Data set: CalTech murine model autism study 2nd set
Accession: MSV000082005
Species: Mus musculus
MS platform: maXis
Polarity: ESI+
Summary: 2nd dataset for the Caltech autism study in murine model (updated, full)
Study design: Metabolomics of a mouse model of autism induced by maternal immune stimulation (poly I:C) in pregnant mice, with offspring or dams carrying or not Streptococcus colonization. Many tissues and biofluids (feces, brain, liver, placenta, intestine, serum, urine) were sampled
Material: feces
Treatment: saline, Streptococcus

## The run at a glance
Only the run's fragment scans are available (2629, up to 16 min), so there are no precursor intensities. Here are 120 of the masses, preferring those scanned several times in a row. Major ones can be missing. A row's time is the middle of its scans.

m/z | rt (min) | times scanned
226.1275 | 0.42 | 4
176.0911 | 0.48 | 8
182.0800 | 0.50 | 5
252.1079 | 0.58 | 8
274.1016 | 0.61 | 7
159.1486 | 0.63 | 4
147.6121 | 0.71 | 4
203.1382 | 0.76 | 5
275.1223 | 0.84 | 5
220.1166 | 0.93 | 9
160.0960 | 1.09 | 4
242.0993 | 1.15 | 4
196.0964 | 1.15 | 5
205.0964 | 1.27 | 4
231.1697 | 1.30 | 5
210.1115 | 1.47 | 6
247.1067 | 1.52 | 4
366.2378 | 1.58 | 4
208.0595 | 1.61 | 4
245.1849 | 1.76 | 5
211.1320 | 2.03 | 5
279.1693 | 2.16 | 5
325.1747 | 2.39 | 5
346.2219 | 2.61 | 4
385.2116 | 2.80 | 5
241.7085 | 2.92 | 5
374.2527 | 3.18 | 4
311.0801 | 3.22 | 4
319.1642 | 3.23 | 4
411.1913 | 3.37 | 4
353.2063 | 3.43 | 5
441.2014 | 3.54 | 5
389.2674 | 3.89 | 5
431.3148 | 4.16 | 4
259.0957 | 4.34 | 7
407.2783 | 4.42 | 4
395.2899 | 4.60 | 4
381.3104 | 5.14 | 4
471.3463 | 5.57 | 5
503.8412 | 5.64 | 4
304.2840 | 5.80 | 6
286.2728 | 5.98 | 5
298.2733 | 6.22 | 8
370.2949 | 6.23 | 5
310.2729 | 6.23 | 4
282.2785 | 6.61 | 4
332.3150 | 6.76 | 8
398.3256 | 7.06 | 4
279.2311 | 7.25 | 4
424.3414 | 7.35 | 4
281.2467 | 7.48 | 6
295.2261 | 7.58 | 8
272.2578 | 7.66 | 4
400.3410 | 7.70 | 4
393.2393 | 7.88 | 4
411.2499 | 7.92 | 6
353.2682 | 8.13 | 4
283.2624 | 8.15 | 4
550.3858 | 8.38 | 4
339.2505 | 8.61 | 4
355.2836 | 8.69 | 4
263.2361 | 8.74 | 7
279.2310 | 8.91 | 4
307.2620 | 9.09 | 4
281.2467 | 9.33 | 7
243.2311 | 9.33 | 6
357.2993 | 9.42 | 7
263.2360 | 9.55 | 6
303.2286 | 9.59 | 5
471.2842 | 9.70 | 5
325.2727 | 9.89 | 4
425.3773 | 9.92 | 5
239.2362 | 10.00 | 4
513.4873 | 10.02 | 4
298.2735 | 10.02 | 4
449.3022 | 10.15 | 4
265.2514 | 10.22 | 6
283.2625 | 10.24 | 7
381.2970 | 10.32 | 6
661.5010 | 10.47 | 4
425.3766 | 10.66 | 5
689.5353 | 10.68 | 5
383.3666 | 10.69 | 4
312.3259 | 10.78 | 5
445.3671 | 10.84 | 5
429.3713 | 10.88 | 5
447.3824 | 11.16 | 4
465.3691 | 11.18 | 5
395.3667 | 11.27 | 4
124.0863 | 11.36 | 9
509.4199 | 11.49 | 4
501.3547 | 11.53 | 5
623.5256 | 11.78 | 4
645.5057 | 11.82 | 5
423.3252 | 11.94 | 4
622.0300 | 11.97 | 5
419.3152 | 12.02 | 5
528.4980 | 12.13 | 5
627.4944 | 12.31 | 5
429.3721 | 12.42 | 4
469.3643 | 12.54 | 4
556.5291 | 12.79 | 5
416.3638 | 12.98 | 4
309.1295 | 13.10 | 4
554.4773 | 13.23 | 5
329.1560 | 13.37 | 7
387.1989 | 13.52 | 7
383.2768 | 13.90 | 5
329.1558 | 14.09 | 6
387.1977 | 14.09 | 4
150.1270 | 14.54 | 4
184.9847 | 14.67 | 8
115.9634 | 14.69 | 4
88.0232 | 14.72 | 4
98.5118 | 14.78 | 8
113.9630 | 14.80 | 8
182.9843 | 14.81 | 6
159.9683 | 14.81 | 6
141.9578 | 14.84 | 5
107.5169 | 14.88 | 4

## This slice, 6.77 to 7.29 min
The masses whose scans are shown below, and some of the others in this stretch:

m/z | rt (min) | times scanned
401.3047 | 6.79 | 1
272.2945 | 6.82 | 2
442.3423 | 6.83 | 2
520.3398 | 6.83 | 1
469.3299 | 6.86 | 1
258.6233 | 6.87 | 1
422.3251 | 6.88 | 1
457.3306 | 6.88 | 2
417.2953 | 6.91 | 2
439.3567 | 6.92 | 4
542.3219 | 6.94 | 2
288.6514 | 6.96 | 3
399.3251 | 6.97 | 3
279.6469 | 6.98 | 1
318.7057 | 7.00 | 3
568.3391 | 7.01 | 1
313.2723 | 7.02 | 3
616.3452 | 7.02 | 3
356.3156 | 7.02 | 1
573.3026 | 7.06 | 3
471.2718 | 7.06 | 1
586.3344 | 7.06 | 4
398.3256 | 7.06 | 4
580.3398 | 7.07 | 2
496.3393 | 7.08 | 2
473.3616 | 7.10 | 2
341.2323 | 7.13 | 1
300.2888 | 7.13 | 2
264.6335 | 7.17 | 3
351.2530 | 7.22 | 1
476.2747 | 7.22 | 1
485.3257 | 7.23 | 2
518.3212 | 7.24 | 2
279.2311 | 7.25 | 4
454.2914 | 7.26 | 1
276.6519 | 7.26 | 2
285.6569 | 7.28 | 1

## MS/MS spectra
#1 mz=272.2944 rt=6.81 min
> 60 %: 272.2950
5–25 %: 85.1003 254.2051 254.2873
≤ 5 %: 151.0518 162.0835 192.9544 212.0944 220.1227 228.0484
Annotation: Tentative composition C17H38NO+.

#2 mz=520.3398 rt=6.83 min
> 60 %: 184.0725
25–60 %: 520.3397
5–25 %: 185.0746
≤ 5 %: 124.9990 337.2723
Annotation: Probably LPC 18:2, C26H50NO7P, as [M+H]+. (p = 0.84).
Peak formulas, by exact mass:
- 520.3397 = precursor
- 184.0725 = C5H15NO4P+
- 124.9990 = C2H6O4P+

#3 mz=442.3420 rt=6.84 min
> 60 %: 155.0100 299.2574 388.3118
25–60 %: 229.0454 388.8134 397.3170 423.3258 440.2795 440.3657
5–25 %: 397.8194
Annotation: Not annotated.

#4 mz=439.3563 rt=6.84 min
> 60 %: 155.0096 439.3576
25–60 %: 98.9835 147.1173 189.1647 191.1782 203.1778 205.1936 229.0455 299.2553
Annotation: Unknown.

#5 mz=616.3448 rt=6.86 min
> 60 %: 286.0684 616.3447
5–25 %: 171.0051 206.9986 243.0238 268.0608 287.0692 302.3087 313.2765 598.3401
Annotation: Likely formula C27H54NO12P ([M+H]+, ion C27H55NO12P+). This scan alone may not settle the call. (p = 0.80).
Peak formulas, by exact mass:
- 616.3447 = precursor
- 313.2765 = C22H35N+•
- 286.0684 = C8H17NO8P+
- 171.0051 = C3H8O6P+
Ranked candidates for C27H54NO12P [M+H]+:
- CCCCCCCCCCCCCCCC(=O)OCC(O)COP(=O)(O)OCCNCC1(O)OCC(O)C(O)C1O, p=28%
- CCCCCCCCCCCCCCCC(=O)OC(CO)COP(=O)(O)OCCNCC1(O)OCC(O)C(O)C1O, p=9%
- other, p=63%

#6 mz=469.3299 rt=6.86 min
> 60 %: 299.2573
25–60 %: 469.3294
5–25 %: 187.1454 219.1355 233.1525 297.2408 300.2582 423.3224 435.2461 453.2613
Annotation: Ion formula C30H45O4+; adduct and structure open. (p = 0.97).
Peak formulas, by exact mass:
- 469.3294 = precursor
- 423.3224 = C29H43O2+ (CH2O2 lost)
- 299.2573 = C18H35O3+
- 297.2408 = C18H33O3+
- 233.1525 = C15H21O2+

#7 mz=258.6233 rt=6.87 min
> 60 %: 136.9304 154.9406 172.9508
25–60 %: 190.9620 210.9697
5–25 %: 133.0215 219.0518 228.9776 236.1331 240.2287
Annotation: Reads as inorganic or metal-containing ion. (p = 0.80)

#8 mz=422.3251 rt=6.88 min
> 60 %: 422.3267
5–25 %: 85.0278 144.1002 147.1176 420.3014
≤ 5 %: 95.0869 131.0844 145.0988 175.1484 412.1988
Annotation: Tentative composition C25H44NO4+.

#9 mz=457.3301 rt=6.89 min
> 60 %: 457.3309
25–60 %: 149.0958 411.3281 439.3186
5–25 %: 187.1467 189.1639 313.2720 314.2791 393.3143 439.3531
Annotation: Likely formula C29H44O4 ([M+H]+, ion C29H45O4+). (p = 0.77).
Peak formulas, by exact mass:
- 457.3309 = precursor
- 439.3186 = C29H43O3+ (H2O lost)
- 393.3143 = C28H41O+ (CH2O2 + H2O lost)
- 313.2720 = C19H37O3+
- 189.1639 = C14H21+
- 187.1467 = C14H19+
- 149.0958 = C10H13O+

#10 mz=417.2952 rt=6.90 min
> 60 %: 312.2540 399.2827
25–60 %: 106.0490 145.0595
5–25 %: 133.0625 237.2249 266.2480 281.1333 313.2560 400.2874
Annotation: Ion formula C21H41N2O6+; adduct and structure open. This scan alone may not settle the call.

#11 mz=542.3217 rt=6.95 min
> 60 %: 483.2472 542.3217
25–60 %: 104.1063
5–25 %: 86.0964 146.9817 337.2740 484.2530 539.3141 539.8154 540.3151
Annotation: Likely formula C26H50NO7P ([M+Na]+, ion C26H50NNaO7P+). (p = 0.97). Likely class: Glycerophospholipids.
Peak formulas, by exact mass:
- 542.3217 = precursor
- 483.2472 = C23H41NaO7P+ (C3H9N lost)
- 337.2740 = C21H37O3+
- 146.9817 = C2H5NaO4P+
- 104.1063 = C5H14NO+
- 86.0964 = C5H12N+

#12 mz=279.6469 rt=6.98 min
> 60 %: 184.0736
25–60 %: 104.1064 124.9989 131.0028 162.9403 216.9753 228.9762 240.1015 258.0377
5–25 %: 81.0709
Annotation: No confident match or formula.

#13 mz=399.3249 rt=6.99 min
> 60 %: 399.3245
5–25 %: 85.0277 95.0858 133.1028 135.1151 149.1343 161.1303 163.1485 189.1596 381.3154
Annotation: Ion formula C27H43O2+; adduct and structure open.

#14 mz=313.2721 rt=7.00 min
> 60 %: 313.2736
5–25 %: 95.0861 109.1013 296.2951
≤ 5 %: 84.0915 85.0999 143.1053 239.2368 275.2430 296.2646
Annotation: Tentative composition C19H37O3+. This scan alone may not settle the call.

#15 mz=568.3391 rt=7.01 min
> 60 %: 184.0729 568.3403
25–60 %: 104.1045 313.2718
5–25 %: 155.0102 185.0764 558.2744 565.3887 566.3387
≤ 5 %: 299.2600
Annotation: Probably LPC 22:6, C30H50NO7P, as [M+H]+. (p = 0.75).
Peak formulas, by exact mass:
- 568.3403 = precursor
- 313.2718 = C19H37O3+
- 184.0729 = C5H15NO4P+
- 155.0102 = C3H8O5P+

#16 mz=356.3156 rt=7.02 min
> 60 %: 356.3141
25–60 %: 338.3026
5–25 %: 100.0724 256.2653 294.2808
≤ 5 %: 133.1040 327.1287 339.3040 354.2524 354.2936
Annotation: Ion formula C21H42NO3+; adduct and structure open.

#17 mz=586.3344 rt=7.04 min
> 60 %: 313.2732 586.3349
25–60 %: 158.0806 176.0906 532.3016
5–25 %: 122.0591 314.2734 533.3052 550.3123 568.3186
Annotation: Likely formula C26H52NO11P ([M+H]+, ion C26H53NO11P+). (p = 0.78). Likely class: Glycerophospholipids.
Peak formulas, by exact mass:
- 586.3349 = precursor
- 550.3123 = C26H49NO9P+ (2 H2O lost)
- 532.3016 = C26H47NO8P+ (3 H2O lost)
- 313.2732 = C19H37O3+
- 176.0906 = C7H14NO4+
- 158.0806 = C7H12NO3+
- 122.0591 = C7H8NO+

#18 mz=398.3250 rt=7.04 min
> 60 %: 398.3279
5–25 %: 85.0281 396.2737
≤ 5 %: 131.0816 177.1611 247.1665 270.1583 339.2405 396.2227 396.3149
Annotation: Low-mass fragments fit 85.0281 C4H5O2+.

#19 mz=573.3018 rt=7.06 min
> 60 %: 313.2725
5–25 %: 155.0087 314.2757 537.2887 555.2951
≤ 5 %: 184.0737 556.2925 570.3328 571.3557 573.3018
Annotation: A weak lead: LPI 16:0, C25H49O12P, [M+H]+. This scan alone may not settle the call. (p = 0.69).
Peak formulas, by exact mass:
- 573.3018 = precursor
- 313.2725 = C19H37O3+

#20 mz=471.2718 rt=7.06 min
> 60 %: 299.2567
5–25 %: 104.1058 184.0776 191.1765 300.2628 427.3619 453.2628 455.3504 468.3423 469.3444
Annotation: Probably LPG 15:0, C21H43O9P, as [M+H]+. (p = 0.75).
Peak formulas, by exact mass:
- 299.2567 = C18H35O3+

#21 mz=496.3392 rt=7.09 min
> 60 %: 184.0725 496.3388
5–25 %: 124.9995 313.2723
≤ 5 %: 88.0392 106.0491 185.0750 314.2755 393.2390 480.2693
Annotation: Ion formula C24H51NO7P+; adduct and structure open. (p = 1.00).
Peak formulas, by exact mass:
- 496.3388 = precursor
- 393.2390 = C19H38O6P+
- 313.2723 = C19H37O3+
- 184.0725 = C5H15NO4P+
- 124.9995 = C2H6O4P+

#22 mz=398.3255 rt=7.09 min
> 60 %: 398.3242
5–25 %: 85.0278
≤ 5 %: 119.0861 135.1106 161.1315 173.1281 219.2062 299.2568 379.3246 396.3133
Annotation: Ion formula C23H44NO4+; adduct and structure open. (p = 0.91).
Peak formulas, by exact mass:
- 398.3242 = precursor
- 299.2568 = C18H35O3+ (C5H9NO lost)
- 161.1315 = C12H17+
- 119.0861 = C9H11+
- 85.0278 = C4H5O2+

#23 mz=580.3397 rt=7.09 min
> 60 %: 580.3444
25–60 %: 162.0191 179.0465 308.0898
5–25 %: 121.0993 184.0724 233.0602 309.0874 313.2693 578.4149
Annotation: No confident match or formula.

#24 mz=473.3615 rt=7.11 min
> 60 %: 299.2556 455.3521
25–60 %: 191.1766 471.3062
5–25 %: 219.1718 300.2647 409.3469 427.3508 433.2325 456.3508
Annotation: Likely formula C30H48O4 ([M+H]+, ion C30H49O4+).

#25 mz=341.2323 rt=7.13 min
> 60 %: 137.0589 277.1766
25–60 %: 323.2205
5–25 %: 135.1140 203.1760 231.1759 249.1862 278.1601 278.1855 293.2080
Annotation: Mass differences fit H2O to 323.2205.

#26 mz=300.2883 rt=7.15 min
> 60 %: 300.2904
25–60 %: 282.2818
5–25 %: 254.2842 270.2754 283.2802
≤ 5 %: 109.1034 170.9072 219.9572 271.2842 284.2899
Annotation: Likely formula C18H37NO2 ([M+H]+, ion C18H38NO2+).

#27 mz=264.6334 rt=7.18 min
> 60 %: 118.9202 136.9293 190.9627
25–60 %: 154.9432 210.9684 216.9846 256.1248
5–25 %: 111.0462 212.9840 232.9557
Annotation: Reads as inorganic or metal-containing ion. (p = 0.65)

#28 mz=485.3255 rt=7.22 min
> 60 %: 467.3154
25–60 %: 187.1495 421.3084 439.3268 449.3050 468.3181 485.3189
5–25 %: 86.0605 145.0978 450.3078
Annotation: Ion formula C30H45O5+; adduct and structure open.

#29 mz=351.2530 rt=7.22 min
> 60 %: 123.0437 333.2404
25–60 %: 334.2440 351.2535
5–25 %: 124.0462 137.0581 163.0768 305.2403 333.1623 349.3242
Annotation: Likely formula C21H34O4 ([M+H]+, ion C21H35O4+). (p = 0.81).
Peak formulas, by exact mass:
- 351.2535 = precursor
- 333.2404 = C21H33O3+ (H2O lost)
- 123.0437 = C7H7O2+

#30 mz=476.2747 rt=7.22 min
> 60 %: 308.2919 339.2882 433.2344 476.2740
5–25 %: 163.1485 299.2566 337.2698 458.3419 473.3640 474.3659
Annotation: Ion formula C21H44NNaO7P+; adduct and structure open. This scan alone may not settle the call.

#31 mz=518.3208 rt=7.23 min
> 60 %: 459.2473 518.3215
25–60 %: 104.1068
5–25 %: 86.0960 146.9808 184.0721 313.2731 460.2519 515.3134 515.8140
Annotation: Tentative: LPC 16:0 (C24H50NO7P, [M+Na]+). Branching and the place of the chain on the backbone are not determined. (lysophosphatidylcholine).
Peak formulas, by exact mass:
- 518.3215 = precursor
- 459.2473 = C21H41NaO7P+ (C3H9N lost)
- 313.2731 = C19H37O3+
- 146.9808 = C2H5NaO4P+
- 104.1068 = C5H14NO+
- 86.0960 = C5H12N+

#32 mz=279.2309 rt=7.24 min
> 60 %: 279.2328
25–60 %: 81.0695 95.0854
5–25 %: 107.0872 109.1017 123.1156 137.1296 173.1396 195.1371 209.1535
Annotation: Low-mass fragments fit 123.1156 C9H15+, 95.0854 C7H11+, 81.0695 C6H9+.

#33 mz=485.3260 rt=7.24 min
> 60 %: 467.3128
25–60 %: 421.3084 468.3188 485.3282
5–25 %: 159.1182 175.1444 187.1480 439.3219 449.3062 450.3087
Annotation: Ion formula C30H45O5+; adduct and structure open. (p = 0.99).
Peak formulas, by exact mass:
- 485.3282 = precursor
- 467.3128 = C30H43O4+ (H2O lost)
- 421.3084 = C29H41O2+ (CH2O2 + H2O lost)
- 187.1480 = C14H19+

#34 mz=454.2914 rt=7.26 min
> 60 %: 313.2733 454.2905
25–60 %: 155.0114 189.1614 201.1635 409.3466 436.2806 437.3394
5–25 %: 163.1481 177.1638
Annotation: Fragments are those of a lysophosphatidylethanolamine. Mass fits LPE 16:0, C21H44NO7P, as [M+H]+. Branching and the place of the chain on the backbone are not determined.
Peak formulas, by exact mass:
- 454.2905 = precursor
- 436.2806 = C21H43NO6P+ (H2O lost)
- 313.2733 = C19H37O3+
- 201.1635 = C15H21+
- 177.1638 = C13H21+
- 163.1481 = C12H19+

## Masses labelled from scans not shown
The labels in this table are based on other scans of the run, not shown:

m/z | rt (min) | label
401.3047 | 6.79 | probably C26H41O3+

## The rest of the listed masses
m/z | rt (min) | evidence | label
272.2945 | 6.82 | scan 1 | tentatively C17H38NO+
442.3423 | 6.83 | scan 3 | unlabelled
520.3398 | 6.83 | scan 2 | likely LPC 18:2, C26H50NO7P [M+H]+
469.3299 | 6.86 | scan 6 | C30H45O4+
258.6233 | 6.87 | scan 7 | probably an inorganic or metal-containing ion
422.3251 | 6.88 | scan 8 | tentatively C25H44NO4+
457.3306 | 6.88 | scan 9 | probably C29H44O4 [M+H]+
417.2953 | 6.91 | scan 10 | probably C21H41N2O6+
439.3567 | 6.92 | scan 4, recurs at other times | unlabelled (perhaps background, or a peak's tail)
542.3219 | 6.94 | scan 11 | probably C26H50NO7P [M+Na]+
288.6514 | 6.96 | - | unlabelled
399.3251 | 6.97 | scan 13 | probably C27H43O2+
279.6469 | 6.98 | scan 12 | unlabelled
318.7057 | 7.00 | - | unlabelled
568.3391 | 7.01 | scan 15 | likely LPC 22:6, C30H50NO7P [M+H]+
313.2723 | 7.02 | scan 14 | tentatively C19H37O3+
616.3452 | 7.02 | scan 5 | probably C27H54NO12P [M+H]+
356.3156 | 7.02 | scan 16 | probably C21H42NO3+
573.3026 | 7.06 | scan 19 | tentatively LPI 16:0, C25H49O12P [M+H]+
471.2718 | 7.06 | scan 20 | likely LPG 15:0, C21H43O9P [M+H]+
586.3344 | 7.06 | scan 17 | probably C26H52NO11P [M+H]+
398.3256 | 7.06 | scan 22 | C23H44NO4+
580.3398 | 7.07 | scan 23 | unlabelled
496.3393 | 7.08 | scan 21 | C24H51NO7P+
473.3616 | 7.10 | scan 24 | probably C30H48O4 [M+H]+
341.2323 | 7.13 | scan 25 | unlabelled
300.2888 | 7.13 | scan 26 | probably C18H37NO2 [M+H]+
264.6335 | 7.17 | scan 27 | probably an inorganic or metal-containing ion
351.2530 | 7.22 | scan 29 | probably C21H34O4 [M+H]+
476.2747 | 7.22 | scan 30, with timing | probably [M+Na]+ of the molecule that gives 454.2914 (LPE 16:0)
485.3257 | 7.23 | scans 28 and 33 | probably C30H45O5+
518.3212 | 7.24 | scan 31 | tentatively LPC 16:0 or an isomer, C24H50NO7P [M+Na]+
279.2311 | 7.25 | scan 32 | unlabelled
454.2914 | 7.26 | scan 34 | LPE 16:0, C21H44NO7P [M+H]+
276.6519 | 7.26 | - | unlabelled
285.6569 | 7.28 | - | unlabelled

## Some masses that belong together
- At 7.26 min, 2 masses probably come from one molecule, LPE 16:0 (C21H44NO7P): 454.2914 [M+H]+ and 476.2747 [M+Na]+.